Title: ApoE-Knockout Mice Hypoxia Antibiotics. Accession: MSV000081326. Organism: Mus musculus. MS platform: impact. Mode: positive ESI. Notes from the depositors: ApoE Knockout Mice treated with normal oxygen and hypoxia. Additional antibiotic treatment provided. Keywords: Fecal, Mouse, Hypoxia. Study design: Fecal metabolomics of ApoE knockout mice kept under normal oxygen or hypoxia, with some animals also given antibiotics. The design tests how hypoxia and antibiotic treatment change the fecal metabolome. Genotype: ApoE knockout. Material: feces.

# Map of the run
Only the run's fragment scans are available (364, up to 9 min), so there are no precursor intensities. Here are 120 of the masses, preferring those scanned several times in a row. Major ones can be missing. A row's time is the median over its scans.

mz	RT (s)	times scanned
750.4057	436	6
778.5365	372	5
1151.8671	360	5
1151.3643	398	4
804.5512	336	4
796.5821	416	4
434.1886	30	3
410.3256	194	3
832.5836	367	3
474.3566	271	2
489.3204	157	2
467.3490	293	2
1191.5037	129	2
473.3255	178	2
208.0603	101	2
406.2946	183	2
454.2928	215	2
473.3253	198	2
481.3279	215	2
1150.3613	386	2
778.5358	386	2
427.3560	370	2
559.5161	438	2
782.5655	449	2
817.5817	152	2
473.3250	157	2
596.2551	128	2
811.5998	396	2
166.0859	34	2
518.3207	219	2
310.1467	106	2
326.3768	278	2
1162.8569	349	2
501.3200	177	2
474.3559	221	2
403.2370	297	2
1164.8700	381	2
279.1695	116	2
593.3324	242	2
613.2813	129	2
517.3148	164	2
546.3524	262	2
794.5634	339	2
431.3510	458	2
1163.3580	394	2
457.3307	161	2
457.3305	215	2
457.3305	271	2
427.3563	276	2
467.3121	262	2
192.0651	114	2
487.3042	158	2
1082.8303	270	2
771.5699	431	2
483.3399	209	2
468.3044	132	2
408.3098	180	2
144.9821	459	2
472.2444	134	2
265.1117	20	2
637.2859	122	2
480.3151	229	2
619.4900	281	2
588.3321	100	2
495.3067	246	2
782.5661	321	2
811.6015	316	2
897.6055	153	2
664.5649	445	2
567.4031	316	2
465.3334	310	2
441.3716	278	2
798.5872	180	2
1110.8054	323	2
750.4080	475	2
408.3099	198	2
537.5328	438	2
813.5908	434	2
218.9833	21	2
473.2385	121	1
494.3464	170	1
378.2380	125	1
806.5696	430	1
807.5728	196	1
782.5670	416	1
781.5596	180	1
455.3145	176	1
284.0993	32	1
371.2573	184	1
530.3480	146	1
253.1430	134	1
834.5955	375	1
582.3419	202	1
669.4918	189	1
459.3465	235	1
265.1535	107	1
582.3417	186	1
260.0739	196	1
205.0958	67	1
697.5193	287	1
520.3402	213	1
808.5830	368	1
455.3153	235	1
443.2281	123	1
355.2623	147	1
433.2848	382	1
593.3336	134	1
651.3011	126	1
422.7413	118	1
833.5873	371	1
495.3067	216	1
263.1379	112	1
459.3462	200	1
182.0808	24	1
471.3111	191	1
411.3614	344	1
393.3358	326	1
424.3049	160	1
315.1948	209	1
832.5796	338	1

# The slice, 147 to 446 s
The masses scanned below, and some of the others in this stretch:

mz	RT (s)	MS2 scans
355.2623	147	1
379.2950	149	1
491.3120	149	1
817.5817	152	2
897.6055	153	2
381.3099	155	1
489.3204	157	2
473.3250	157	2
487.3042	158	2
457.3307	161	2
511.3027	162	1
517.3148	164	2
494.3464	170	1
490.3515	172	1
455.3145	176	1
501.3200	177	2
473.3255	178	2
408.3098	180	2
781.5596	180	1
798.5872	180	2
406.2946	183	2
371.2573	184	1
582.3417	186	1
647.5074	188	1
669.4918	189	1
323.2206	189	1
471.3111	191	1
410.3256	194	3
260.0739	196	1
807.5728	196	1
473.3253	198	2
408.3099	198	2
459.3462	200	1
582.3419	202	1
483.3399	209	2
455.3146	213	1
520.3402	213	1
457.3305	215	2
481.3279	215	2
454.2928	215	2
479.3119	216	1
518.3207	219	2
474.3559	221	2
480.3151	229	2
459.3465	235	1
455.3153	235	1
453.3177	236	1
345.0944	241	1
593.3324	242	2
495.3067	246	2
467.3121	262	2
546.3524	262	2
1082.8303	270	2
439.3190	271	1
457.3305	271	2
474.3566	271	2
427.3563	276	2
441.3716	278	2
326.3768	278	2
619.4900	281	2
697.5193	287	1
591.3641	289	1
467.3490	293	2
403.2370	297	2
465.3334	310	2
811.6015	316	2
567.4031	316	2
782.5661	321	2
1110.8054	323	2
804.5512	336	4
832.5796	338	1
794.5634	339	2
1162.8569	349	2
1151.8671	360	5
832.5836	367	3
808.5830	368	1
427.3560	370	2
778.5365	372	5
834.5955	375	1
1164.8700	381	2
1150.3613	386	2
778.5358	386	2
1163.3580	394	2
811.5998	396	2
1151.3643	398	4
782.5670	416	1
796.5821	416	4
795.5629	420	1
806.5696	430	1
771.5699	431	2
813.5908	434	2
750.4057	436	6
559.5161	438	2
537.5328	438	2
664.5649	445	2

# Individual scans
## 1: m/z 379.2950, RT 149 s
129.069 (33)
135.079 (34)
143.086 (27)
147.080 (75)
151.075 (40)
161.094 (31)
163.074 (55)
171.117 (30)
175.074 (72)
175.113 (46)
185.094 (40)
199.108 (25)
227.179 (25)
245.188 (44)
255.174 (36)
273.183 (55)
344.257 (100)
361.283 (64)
Tentative composition C22H39N2O3+. Confidence 0.54.
Peak assignments: 129.069 C10H9+; 135.079 C9H11O+; 143.086 C11H11+; 147.080 C10H11O+; 151.075 C9H11O2+; 161.094 C11H13O+; 163.074 C10H11O2+; 171.117 C13H15+; 175.074 C11H11O2+; 245.188 C17H25O+; 344.257 C22H34NO2+ loss of H2O + NH3; 361.283 C22H37N2O2+ loss of H2O

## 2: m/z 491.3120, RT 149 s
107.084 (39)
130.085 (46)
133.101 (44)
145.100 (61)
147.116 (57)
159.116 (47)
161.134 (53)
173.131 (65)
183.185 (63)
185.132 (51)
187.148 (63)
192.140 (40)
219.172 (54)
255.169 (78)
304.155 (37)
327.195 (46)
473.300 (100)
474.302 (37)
Tentative composition C27H43N2O6+. This scan alone may not settle the call. Confidence 0.84.
Peak assignments: 107.084 C8H11+; 130.085 C6H12NO2+; 133.101 C10H13+; 145.100 C11H13+; 147.116 C11H15+; 159.116 C12H15+; 173.131 C13H17+; 183.185 C11H23N2+; 185.132 C14H17+; 187.148 C14H19+; 219.172 C15H23O+; 255.169 C13H23N2O3+; 327.195 C21H27O3+; 473.300 C27H41N2O5+ loss of H2O

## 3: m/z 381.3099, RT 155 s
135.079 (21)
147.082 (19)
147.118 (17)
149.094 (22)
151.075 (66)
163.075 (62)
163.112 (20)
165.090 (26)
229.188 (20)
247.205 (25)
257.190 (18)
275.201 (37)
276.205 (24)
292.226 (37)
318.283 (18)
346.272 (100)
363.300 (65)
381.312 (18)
Tentative composition C22H41N2O3+. Confidence 0.55.
Peak assignments: 135.079 C9H11O+; 151.075 C9H11O2+; 163.075 C10H11O2+; 165.090 C10H13O2+; 247.205 C17H27O+; 276.205 C18H28O2+•; 292.226 C18H30NO2+ loss of C4H11NO; 346.272 C22H36NO2+ loss of H2O + NH3; 363.300 C22H39N2O2+ loss of H2O; 381.312 C22H41N2O3+ (precursor)

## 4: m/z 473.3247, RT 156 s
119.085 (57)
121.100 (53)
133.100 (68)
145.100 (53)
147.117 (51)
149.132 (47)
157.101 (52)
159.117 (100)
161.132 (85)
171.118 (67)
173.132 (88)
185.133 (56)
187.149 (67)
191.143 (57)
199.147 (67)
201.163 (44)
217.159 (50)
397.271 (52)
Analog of Dumortierigenin (CC1(C)CC(O)C23CC(OC2=O)C2(C)C(=CCC4C5(C)CCC(O)C(C)(C)C5CCC42C)C3C1); mass difference +1.9793, +O -CH2. 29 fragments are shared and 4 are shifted. Likely C29H44O5, observed as [M+H]+. The formula is firmer than the structure.
Peak assignments: 119.085 C9H11+; 121.100 C9H13+; 133.100 C10H13+; 145.100 C11H13+; 149.132 C11H17+; 157.101 C12H13+; 159.117 C12H15+; 161.132 C12H17+; 173.132 C13H17+; 199.147 C15H19+; 201.163 C15H21+

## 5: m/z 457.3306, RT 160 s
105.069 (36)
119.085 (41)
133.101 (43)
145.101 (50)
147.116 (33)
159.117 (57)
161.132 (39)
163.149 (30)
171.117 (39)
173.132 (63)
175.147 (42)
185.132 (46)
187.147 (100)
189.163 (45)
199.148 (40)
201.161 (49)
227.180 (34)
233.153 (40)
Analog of Dumortierigenin (CC1(C)CC(O)C23CC(OC2=O)C2(C)C(=CCC4C5(C)CCC(O)C(C)(C)C5CCC42C)C3C1); mass difference -14.0157, -CH2. (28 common, 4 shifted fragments) So [M+H]+ of C29H44O4. The scaffold is a hypothesis.
Peak assignments: 105.069 C8H9+; 119.085 C9H11+; 133.101 C10H13+; 145.101 C11H13+; 147.116 C11H15+; 159.117 C12H15+; 161.132 C12H17+; 171.117 C13H15+; 173.132 C13H17+; 175.147 C13H19+; 185.132 C14H17+; 187.147 C14H19+; 189.163 C14H21+; 199.148 C15H19+; 227.180 C17H23+

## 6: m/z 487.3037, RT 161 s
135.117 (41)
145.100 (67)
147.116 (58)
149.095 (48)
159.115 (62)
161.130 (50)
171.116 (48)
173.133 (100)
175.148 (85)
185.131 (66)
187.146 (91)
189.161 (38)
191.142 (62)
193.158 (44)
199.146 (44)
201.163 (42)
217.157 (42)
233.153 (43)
Composition C29H43O6+; not identified further. Confidence 1.00.
Peak assignments: 135.117 C10H15+; 145.100 C11H13+; 147.116 C11H15+; 149.095 C10H13O+; 159.115 C12H15+; 171.116 C13H15+; 173.133 C13H17+; 175.148 C13H19+; 185.131 C14H17+; 187.146 C14H19+; 191.142 C13H19O+; 193.158 C13H21O+; 199.146 C15H19+; 201.163 C15H21+; 217.157 C15H21O+; 233.153 C15H21O2+

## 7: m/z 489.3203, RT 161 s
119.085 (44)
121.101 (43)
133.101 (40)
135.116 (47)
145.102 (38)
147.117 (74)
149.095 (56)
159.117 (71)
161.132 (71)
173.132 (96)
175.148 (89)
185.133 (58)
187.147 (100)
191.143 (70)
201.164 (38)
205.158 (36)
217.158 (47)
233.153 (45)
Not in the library, but it fragments like Bridgesigenin A (CC1(CO)CC2C3=CCC4C5(C)CCC(O)C(C)(C)C5CCC4(C)C3(C)C3CC2(CC1O)C(=O)O3) offset by +1.9793 = +O -CH2. 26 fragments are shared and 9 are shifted. Ion C29H45O6+, neutral C29H44O6. The formula is firmer than the structure.
Peak assignments: 119.085 C9H11+; 121.101 C9H13+; 133.101 C10H13+; 135.116 C10H15+; 147.117 C11H15+; 149.095 C10H13O+; 159.117 C12H15+; 161.132 C12H17+; 173.132 C13H17+; 175.148 C13H19+; 187.147 C14H19+; 191.143 C13H19O+; 205.158 C14H21O+; 217.158 C15H21O+; 233.153 C15H21O2+

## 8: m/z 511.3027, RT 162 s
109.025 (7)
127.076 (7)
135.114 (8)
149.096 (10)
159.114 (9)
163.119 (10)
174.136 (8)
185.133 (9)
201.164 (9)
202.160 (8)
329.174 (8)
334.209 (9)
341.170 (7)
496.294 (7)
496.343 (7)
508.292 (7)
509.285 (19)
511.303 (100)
Composition C29H44NaO6+; not identified further. Another ion of the same compound would help confirm this.

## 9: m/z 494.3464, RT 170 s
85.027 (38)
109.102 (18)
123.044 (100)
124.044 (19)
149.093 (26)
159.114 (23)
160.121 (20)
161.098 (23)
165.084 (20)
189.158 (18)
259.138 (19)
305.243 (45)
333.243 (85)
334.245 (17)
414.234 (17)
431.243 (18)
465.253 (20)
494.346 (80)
Tentative composition C28H48NO6+. This scan alone may not settle the call.

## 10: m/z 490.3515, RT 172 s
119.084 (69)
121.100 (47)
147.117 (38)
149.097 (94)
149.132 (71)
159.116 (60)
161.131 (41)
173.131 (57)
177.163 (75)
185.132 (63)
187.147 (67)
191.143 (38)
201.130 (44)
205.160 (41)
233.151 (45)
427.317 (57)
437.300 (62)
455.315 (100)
Composition C29H48NO5+; not identified further. Confidence 1.00.
Peak assignments: 121.100 C9H13+; 147.117 C11H15+; 149.132 C11H17+; 159.116 C12H15+; 161.131 C12H17+; 173.131 C13H17+; 177.163 C13H21+; 185.132 C14H17+; 187.147 C14H19+; 191.143 C13H19O+; 233.151 C15H21O2+; 427.317 C28H43O3+ loss of CH5NO2; 437.300 C29H41O3+ loss of 2 H2O + NH3; 455.315 C29H43O4+ loss of H2O + NH3

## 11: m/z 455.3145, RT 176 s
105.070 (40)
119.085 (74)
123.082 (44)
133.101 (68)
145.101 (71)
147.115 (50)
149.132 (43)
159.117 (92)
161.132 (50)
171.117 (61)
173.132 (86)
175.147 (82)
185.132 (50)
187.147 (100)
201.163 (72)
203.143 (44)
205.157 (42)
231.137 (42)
Composition C29H43O4+; not identified further. Confidence 0.99.
Peak assignments: 105.070 C8H9+; 119.085 C9H11+; 133.101 C10H13+; 145.101 C11H13+; 147.115 C11H15+; 149.132 C11H17+; 159.117 C12H15+; 161.132 C12H17+; 173.132 C13H17+; 175.147 C13H19+; 185.132 C14H17+; 187.147 C14H19+; 201.163 C15H21+; 203.143 C14H19O+; 205.157 C14H21O+; 231.137 C15H19O2+

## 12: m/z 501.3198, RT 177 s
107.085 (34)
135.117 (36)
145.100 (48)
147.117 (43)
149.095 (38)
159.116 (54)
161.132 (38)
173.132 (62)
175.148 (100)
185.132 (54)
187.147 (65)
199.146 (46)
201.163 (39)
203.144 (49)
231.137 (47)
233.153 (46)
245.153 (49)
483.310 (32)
Composition C30H45O6+; not identified further. Confidence 1.00.
Peak assignments: 107.085 C8H11+; 145.100 C11H13+; 149.095 C10H13O+; 159.116 C12H15+; 161.132 C12H17+; 173.132 C13H17+; 175.148 C13H19+; 185.132 C14H17+; 187.147 C14H19+; 199.146 C15H19+; 201.163 C15H21+; 231.137 C15H19O2+; 233.153 C15H21O2+; 245.153 C16H21O2+; 483.310 C30H43O5+ loss of H2O

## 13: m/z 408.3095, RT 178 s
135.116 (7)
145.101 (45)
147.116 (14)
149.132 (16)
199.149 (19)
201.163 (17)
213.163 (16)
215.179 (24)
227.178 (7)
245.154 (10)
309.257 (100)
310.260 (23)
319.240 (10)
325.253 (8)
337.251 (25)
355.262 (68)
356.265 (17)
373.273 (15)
Level 3: C24H38O4 | [M+NH4]+ | 12-Ketolithocholic acid or isomer | CC(CCC(=O)O)C1CCC2C3CCC4CC(O)CCC4(C)C3CC(=O)C12C.
Peak assignments: 135.116 C10H15+; 145.101 C11H13+; 147.116 C11H15+; 149.132 C11H17+; 201.163 C15H21+; 213.163 C16H21+; 215.179 C16H23+; 309.257 C23H33+; 337.251 C24H33O+; 355.262 C24H35O2+ loss of 2 H2O + NH3; 373.273 C24H37O3+ loss of H2O + NH3

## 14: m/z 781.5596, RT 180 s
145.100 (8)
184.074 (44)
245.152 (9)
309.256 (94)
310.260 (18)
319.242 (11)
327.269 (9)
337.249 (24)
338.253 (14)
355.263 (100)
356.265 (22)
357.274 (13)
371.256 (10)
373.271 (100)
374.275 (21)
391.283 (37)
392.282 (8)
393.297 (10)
Elutes with scan 13, and the two masses fit one molecule, C24H38O4, as [M+NH4]+ there and [2M+H]+ here. Level 3: C24H38O4 | [2M+H]+ | 12-Ketolithocholic acid or isomer | CC(CCC(=O)O)C1CCC2C3CCC4CC(O)CCC4(C)C3CC(=O)C12C.
Peak assignments: 245.152 C16H21O2+; 309.256 C23H33+; 319.242 C24H31+; 327.269 C23H35O+; 337.249 C24H33O+; 355.263 C24H35O2+; 373.271 C24H37O3+; 391.283 C24H39O4+

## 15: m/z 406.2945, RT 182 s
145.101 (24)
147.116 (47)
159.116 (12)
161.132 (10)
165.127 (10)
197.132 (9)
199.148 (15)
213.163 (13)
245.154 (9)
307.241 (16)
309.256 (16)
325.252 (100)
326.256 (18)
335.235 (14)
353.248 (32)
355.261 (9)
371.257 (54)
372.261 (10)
Ion C24H40NO4+, likely [M+NH4]+ of C24H36O4; structure open. Confidence 0.95. Class: Steroids and steroid derivatives.
Peak assignments: 145.101 C11H13+; 147.116 C11H15+; 159.116 C12H15+; 161.132 C12H17+; 165.127 C11H17O+; 197.132 C15H17+; 199.148 C15H19+; 213.163 C16H21+; 245.154 C16H21O2+; 307.241 C23H31+; 309.256 C23H33+; 325.252 C23H33O+; 335.235 C24H31O+; 353.248 C24H33O2+ loss of 2 H2O + NH3; 371.257 C24H35O3+ loss of H2O + NH3
Candidates for C24H36O4 [M+NH4]+, with the chance of each: 3,12-Diketocholanic acid, CC(CCC(=O)O)C1CCC2C3CCC4CC(=O)CCC4(C)C3CC(=O)C12C 0.45; 3,7-Diketocholanic acid, CC(CCC(=O)O)C1CCC2C3C(=O)CC4CC(=O)CCC4(C)C3CCC12C 0.07; not listed 0.48

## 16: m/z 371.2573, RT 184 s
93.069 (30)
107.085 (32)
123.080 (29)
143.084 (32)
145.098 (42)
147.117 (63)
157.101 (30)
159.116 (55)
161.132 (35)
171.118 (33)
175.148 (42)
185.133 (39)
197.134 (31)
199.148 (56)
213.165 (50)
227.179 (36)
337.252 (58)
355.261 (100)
Comes out with scan 15, and together they fit one molecule, C24H36O4, as [M+NH4]+ there and [M+H-H2O]+ here. That would make the ion C24H35O3+.
Peak assignments: 93.069 C7H9+; 107.085 C8H11+; 143.084 C11H11+; 147.117 C11H15+; 157.101 C12H13+; 159.116 C12H15+; 161.132 C12H17+; 199.148 C15H19+; 227.179 C17H23+

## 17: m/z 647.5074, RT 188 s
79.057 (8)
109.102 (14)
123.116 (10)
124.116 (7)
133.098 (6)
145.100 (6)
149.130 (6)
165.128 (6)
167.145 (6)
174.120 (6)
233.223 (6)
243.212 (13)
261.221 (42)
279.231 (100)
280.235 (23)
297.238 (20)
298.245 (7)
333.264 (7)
Tentative composition C36H71O9+. This scan alone may not settle the call. Confidence 0.78.
Peak assignments: 109.102 C8H13+; 123.116 C9H15+; 145.100 C11H13+; 261.221 C18H29O+; 279.231 C18H31O2+; 333.264 C18H37O5+
Candidates for C36H70O9 [M+H]+, with the chance of each: O=C(O)CCCCCCCC(O)C(O)CCCCCCCCOC(=O)CCCCCCCC(O)C(O)CCCCCCCCO 0.10; 1-(O-glucopyranosyl)-27-keto-(1,3R,29R)-triacontanetriol, CC(O)CC(=O)CCCCCCCCCCCCCCCCCCCCCCCC(O)CCOC1OC(CO)C(O)C(O)C1O 0.03; not listed 0.87

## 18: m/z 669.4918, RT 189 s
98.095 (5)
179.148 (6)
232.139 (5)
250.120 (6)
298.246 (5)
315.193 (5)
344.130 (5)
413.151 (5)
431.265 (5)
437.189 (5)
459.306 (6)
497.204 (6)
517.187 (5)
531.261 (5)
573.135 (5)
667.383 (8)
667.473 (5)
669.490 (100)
Tentative composition C36H70NaO9+. Another ion of the same compound would help confirm this.

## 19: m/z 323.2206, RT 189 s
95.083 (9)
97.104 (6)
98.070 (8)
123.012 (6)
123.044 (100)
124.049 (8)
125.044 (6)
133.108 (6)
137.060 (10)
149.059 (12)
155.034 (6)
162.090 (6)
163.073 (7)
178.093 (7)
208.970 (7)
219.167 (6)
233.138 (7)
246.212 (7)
Tentative composition C19H31O4+. Confidence 0.83.
Peak assignments: 123.044 C7H7O2+; 149.059 C9H9O2+

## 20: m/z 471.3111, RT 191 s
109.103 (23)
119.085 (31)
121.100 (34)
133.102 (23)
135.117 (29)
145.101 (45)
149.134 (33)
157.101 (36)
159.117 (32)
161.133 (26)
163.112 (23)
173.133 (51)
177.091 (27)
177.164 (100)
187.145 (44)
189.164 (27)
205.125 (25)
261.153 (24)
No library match. No formula scored well. By mass alone: 159.117 C12H15+, 157.101 C12H13+, 145.101 C11H13+, 135.117 C10H15+, 121.100 C9H13+, 119.085 C9H11+.

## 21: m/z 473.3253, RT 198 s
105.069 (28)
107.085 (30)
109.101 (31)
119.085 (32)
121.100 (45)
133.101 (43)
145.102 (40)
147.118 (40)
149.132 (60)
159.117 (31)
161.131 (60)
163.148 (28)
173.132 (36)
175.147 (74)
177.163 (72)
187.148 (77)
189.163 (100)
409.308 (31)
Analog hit: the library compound | C=C(C)C1CCC2(C(=O)O)CCC3(C)C(CCC4C5(C)CCC(=O)C(C)(C)C5C(O)CC43C)C12 | [M+H]+ | delta +1.9793 | +O -CH2. 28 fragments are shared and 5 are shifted. That gives C29H44O5 ([M+H]+). The link is tentative.
Peak assignments: 105.069 C8H9+; 107.085 C8H11+; 109.101 C8H13+; 119.085 C9H11+; 121.100 C9H13+; 133.101 C10H13+; 149.132 C11H17+; 161.131 C12H17+; 163.148 C12H19+; 173.132 C13H17+; 175.147 C13H19+; 177.163 C13H21+; 187.148 C14H19+; 189.163 C14H21+; 409.308 C28H41O2+ loss of CH2O2 + H2O

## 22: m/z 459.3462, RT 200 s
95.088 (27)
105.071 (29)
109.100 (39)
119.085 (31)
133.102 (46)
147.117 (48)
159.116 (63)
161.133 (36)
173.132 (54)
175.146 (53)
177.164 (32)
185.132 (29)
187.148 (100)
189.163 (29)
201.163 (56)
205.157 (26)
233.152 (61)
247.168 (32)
Ion C29H47O4+, likely [M+H]+ of C29H46O4; structure open. Confidence 0.95. Class: Prenol lipids.
Peak assignments: 109.100 C8H13+; 119.085 C9H11+; 147.117 C11H15+; 159.116 C12H15+; 173.132 C13H17+; 175.146 C13H19+; 177.164 C13H21+; 185.132 C14H17+; 187.148 C14H19+; 189.163 C14H21+; 201.163 C15H21+; 205.157 C14H21O+; 233.152 C15H21O2+; 247.168 C16H23O2+

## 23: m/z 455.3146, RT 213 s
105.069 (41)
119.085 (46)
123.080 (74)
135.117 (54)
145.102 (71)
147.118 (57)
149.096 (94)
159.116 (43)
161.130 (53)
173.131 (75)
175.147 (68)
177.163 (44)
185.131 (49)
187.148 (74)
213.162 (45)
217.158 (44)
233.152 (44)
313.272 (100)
Composition C29H43O4+; not identified further. Another ion of the same compound would help confirm this. Confidence 0.94.
Peak assignments: 105.069 C8H9+; 119.085 C9H11+; 123.080 C8H11O+; 135.117 C10H15+; 149.096 C10H13O+; 159.116 C12H15+; 173.131 C13H17+; 175.147 C13H19+; 177.163 C13H21+; 185.131 C14H17+; 187.148 C14H19+; 213.162 C16H21+; 217.158 C15H21O+; 233.152 C15H21O2+; 313.272 C19H37O3+

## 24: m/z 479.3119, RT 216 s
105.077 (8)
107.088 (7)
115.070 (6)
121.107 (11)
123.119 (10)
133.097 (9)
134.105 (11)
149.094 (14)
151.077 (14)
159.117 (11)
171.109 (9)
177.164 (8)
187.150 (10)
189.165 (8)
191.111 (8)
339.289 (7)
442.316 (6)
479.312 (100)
Composition C29H44NaO4+; not identified further. Another ion of the same compound would help confirm this.

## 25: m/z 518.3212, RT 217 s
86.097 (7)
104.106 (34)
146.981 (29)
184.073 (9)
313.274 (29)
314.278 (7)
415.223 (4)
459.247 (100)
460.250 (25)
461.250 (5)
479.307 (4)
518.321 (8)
Level 3: C24H50NO7P | [M+Na]+ | LPC 16:0 or isomer. Branching and the place of the chain on the backbone are not determined.
Peak assignments: 86.097 C5H12N+; 104.106 C5H14NO+; 146.981 C2H5NaO4P+; 459.247 C21H41NaO7P+ loss of C3H9N; 518.321 C24H50NNaO7P+ (precursor)

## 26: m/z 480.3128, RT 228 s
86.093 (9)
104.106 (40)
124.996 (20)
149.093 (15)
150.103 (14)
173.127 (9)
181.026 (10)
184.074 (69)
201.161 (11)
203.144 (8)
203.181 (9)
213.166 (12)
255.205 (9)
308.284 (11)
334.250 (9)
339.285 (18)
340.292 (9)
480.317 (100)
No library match. No formula scored well. By mass alone: 104.106 C5H14NO+.

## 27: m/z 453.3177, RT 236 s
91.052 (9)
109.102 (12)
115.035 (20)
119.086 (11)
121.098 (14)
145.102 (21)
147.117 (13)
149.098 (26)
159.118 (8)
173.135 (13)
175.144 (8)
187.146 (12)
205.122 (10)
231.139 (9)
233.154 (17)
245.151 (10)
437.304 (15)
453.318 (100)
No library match. No formula scored well.

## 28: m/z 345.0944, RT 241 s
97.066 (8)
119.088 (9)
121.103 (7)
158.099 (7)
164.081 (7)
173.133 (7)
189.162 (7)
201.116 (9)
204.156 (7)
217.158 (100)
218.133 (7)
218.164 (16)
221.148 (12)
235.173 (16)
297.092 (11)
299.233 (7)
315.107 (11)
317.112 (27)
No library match. No formula scored well.

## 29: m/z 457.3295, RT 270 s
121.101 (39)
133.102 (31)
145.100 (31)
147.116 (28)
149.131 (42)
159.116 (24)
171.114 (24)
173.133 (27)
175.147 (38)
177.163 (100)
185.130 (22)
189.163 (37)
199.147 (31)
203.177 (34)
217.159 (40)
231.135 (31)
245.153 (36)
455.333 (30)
Ion C29H45O4+, likely [M+H]+ of C29H44O4; structure open. Confidence 0.79.
Peak assignments: 121.101 C9H13+; 145.100 C11H13+; 147.116 C11H15+; 149.131 C11H17+; 159.116 C12H15+; 175.147 C13H19+; 177.163 C13H21+; 185.130 C14H17+; 189.163 C14H21+; 199.147 C15H19+; 203.177 C15H23+; 245.153 C16H21O2+

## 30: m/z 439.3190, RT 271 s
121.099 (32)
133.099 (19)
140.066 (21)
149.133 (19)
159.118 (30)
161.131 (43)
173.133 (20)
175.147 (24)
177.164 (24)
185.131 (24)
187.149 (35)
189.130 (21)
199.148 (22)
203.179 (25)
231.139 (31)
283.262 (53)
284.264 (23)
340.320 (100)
Appears at about the same time as scan 29, and together they fit one molecule, C29H44O4, as [M+H]+ there and [M+H-H2O]+ here. So this ion is probably C29H43O3+.

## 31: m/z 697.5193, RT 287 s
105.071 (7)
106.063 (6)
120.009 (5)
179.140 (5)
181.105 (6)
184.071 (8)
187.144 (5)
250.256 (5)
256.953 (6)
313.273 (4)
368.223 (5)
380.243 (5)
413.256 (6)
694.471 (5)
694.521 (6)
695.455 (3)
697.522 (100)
Tentative composition C37H75N2NaO6P+. Another ion of the same compound would help confirm this.

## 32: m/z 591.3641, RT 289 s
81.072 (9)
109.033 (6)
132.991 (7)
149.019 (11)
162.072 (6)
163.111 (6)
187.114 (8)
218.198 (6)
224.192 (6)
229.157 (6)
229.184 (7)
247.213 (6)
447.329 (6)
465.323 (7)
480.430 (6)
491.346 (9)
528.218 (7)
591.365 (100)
Tentative composition C35H52NaO6+. Another ion of the same compound would help confirm this.

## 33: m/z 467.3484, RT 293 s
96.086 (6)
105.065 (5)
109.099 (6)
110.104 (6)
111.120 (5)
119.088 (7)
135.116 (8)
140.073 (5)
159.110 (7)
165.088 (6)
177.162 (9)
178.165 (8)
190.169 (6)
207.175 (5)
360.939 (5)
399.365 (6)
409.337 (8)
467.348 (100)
Tentative composition C29H48NaO3+.

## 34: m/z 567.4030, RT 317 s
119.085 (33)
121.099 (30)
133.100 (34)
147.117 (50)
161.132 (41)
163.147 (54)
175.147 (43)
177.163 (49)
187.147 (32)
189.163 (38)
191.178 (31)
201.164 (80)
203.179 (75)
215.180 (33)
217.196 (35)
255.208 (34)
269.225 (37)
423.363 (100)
Tentative composition C36H55O5+. Confidence 0.88.
Peak assignments: 119.085 C9H11+; 133.100 C10H13+; 147.117 C11H15+; 161.132 C12H17+; 163.147 C12H19+; 175.147 C13H19+; 177.163 C13H21+; 187.147 C14H19+; 189.163 C14H21+; 191.178 C14H23+; 201.164 C15H21+; 203.179 C15H23+; 215.180 C16H23+; 269.225 C20H29+
Candidates for C36H56O6 [M+H-H2O]+, with the chance of each: CC1=C(O)C(=O)CC(OC2CC(C)(C)CC3C4=CCC5C6(C)CCC(O)C(C)(CO)C6CCC5(C)C4(C)CCC23C)O1 0.14; not listed 0.86

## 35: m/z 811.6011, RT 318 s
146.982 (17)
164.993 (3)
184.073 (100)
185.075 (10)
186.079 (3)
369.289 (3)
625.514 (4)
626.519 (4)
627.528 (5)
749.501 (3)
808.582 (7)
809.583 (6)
Probably PC 38:4, C46H84NO8P, as [M+H]+. The selected precursor is its M+1 isotope peak. Confidence 0.78.

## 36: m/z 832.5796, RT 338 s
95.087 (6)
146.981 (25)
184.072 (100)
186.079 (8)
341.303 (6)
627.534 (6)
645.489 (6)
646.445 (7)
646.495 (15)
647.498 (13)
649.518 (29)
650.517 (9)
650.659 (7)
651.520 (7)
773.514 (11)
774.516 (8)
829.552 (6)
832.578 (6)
A weak lead: PC 40:7, C48H82NO8P, [M+H]+. This scan alone may not settle the call. Confidence 0.66.
Peak assignments: 184.072 C5H15NO4P+; 341.303 C21H41O3+; 646.495 C39H69NO4P+; 832.578 C48H83NO8P+ (precursor)

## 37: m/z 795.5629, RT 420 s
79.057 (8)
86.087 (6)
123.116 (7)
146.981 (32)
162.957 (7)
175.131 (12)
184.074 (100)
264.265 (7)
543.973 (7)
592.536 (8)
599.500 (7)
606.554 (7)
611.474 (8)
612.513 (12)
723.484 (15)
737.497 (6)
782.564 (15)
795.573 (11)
Ion C44H80N2O8P+, likely [M+NH4]+ of C44H76NO8P; structure open. Confidence 0.76. Class: Glycerophospholipids.
Peak assignments: 123.116 C9H15+; 264.265 C18H34N+; 592.536 C34H75NO4P+

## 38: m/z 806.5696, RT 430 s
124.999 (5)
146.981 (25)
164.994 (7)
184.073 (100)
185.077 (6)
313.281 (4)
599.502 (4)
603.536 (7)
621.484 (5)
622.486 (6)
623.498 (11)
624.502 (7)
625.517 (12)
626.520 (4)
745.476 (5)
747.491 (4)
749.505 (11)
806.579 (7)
Ion C46H81NO8P+, likely [M+H]+ of C46H80NO8P; structure open. Confidence 0.90.
Peak assignments: 124.999 C2H6O4P+; 164.994 C4H6O5P+; 184.073 C5H15NO4P+; 599.502 C39H67O4+; 747.491 C43H72O8P+ loss of C3H9N; 749.505 C43H74O8P+ loss of C3H7N

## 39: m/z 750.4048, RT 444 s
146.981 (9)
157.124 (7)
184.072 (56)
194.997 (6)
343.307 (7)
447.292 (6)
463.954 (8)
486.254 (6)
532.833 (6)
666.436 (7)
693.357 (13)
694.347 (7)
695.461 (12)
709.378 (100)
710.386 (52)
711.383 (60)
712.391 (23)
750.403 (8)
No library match. No formula scored well.

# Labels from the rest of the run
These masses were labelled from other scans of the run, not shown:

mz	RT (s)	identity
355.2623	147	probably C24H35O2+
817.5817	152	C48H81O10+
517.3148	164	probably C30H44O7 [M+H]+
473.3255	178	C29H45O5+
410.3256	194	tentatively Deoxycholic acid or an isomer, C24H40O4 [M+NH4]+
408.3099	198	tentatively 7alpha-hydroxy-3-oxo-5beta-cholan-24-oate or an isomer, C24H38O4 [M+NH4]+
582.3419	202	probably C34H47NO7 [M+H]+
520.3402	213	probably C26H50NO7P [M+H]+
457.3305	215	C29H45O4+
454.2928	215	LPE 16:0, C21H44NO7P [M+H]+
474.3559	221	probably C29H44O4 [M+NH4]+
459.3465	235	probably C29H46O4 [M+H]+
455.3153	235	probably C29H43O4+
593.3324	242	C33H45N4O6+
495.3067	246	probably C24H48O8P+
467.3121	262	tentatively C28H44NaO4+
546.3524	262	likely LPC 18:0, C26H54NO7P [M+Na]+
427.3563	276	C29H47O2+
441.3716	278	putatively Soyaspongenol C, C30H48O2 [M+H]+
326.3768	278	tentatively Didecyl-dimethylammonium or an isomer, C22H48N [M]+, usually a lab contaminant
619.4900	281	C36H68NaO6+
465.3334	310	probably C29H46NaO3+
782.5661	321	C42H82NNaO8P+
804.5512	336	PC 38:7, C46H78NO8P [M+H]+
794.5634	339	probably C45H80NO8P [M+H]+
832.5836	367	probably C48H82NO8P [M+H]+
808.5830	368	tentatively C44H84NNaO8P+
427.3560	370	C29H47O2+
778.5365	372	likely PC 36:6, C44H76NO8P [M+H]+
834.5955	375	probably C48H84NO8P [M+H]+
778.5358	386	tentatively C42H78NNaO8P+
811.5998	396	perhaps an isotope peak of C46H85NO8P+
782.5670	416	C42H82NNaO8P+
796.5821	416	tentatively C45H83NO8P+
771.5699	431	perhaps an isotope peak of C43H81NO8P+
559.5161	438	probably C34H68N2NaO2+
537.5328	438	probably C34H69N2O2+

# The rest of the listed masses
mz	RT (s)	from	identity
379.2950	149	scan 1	tentatively C22H39N2O3+
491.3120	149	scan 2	tentatively C27H43N2O6+
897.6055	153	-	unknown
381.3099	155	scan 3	tentatively C22H41N2O3+
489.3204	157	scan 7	C29H45O6+
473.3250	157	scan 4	probably C29H44O5 [M+H]+
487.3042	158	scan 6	C29H43O6+
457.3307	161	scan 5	probably C29H44O4 [M+H]+
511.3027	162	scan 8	probably C29H44NaO6+
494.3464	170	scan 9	tentatively C28H48NO6+
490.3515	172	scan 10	C29H48NO5+
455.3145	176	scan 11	C29H43O4+
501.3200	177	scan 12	C30H45O6+
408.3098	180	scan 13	tentatively 12-Ketolithocholic acid or an isomer, C24H38O4 [M+NH4]+
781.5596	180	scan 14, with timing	probably [2M+H]+ of the molecule that gives 408.3098 (tentatively 12-Ketolithocholic acid or an isomer)
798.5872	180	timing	probably [2M+NH4]+ of the molecule that gives 408.3098 (tentatively 12-Ketolithocholic acid or an isomer)
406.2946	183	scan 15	probably C24H36O4 [M+NH4]+
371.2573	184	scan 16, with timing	probably [M+H-H2O]+ of the molecule that gives 406.2946 (C24H36O4)
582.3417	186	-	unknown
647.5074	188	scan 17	tentatively C36H71O9+
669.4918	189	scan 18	tentatively C36H70NaO9+
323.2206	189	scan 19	tentatively C19H31O4+
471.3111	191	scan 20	unknown
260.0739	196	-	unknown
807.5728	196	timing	probably [2M+Na]+ of the molecule that gives 410.3256 (tentatively Deoxycholic acid or an isomer)
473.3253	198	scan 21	probably C29H44O5 [M+H]+
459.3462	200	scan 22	probably C29H46O4 [M+H]+
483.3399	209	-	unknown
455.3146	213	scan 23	probably C29H43O4+
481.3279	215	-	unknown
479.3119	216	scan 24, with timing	probably C29H44NaO4+, though it may just be [M+H-NH3]+ of the molecule that gives 518.3207 (tentatively LPC 16:0 or an isomer)
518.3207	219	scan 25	tentatively LPC 16:0 or an isomer, C24H50NO7P [M+Na]+
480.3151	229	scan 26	unknown
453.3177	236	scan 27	unknown
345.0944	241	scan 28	unknown
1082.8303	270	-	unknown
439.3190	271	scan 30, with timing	probably [M+H-H2O]+ of the molecule that gives 457.3305 (C29H44O4)
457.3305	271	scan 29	probably C29H44O4 [M+H]+
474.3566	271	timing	probably [M+NH4]+ of the molecule that gives 457.3305 (C29H44O4)
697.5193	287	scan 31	tentatively C37H75N2NaO6P+
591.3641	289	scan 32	tentatively C35H52NaO6+
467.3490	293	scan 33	tentatively C29H48NaO3+
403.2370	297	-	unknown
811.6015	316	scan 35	perhaps an isotope peak of C46H85NO8P+
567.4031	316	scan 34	tentatively C36H55O5+
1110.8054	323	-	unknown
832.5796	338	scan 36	tentatively PC 40:7, C48H82NO8P [M+H]+
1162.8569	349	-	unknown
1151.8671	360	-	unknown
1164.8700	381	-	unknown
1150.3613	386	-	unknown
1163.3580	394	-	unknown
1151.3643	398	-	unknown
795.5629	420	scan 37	probably C44H76NO8P [M+NH4]+
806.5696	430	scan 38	probably C46H80NO8P [M+H]+
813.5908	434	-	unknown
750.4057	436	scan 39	unknown
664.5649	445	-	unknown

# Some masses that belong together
- At 180 s, 3 masses probably come from one molecule, tentatively 12-Ketolithocholic acid or an isomer (C24H38O4): 408.3098 [M+NH4]+, 781.5596 [2M+H]+ and 798.5872 [2M+NH4]+.
- At 183 s, 2 masses probably come from one molecule, C24H36O4: 406.2946 [M+NH4]+ and 371.2573 [M+H-H2O]+.
- At 194 s, 2 masses probably come from one molecule, tentatively Deoxycholic acid or an isomer (C24H40O4): 410.3256 [M+NH4]+ and 807.5728 [2M+Na]+.
- At 271 s, 3 masses probably come from one molecule, C29H44O4: 457.3305 [M+H]+, 474.3566 [M+NH4]+ and 439.3190 [M+H-H2O]+.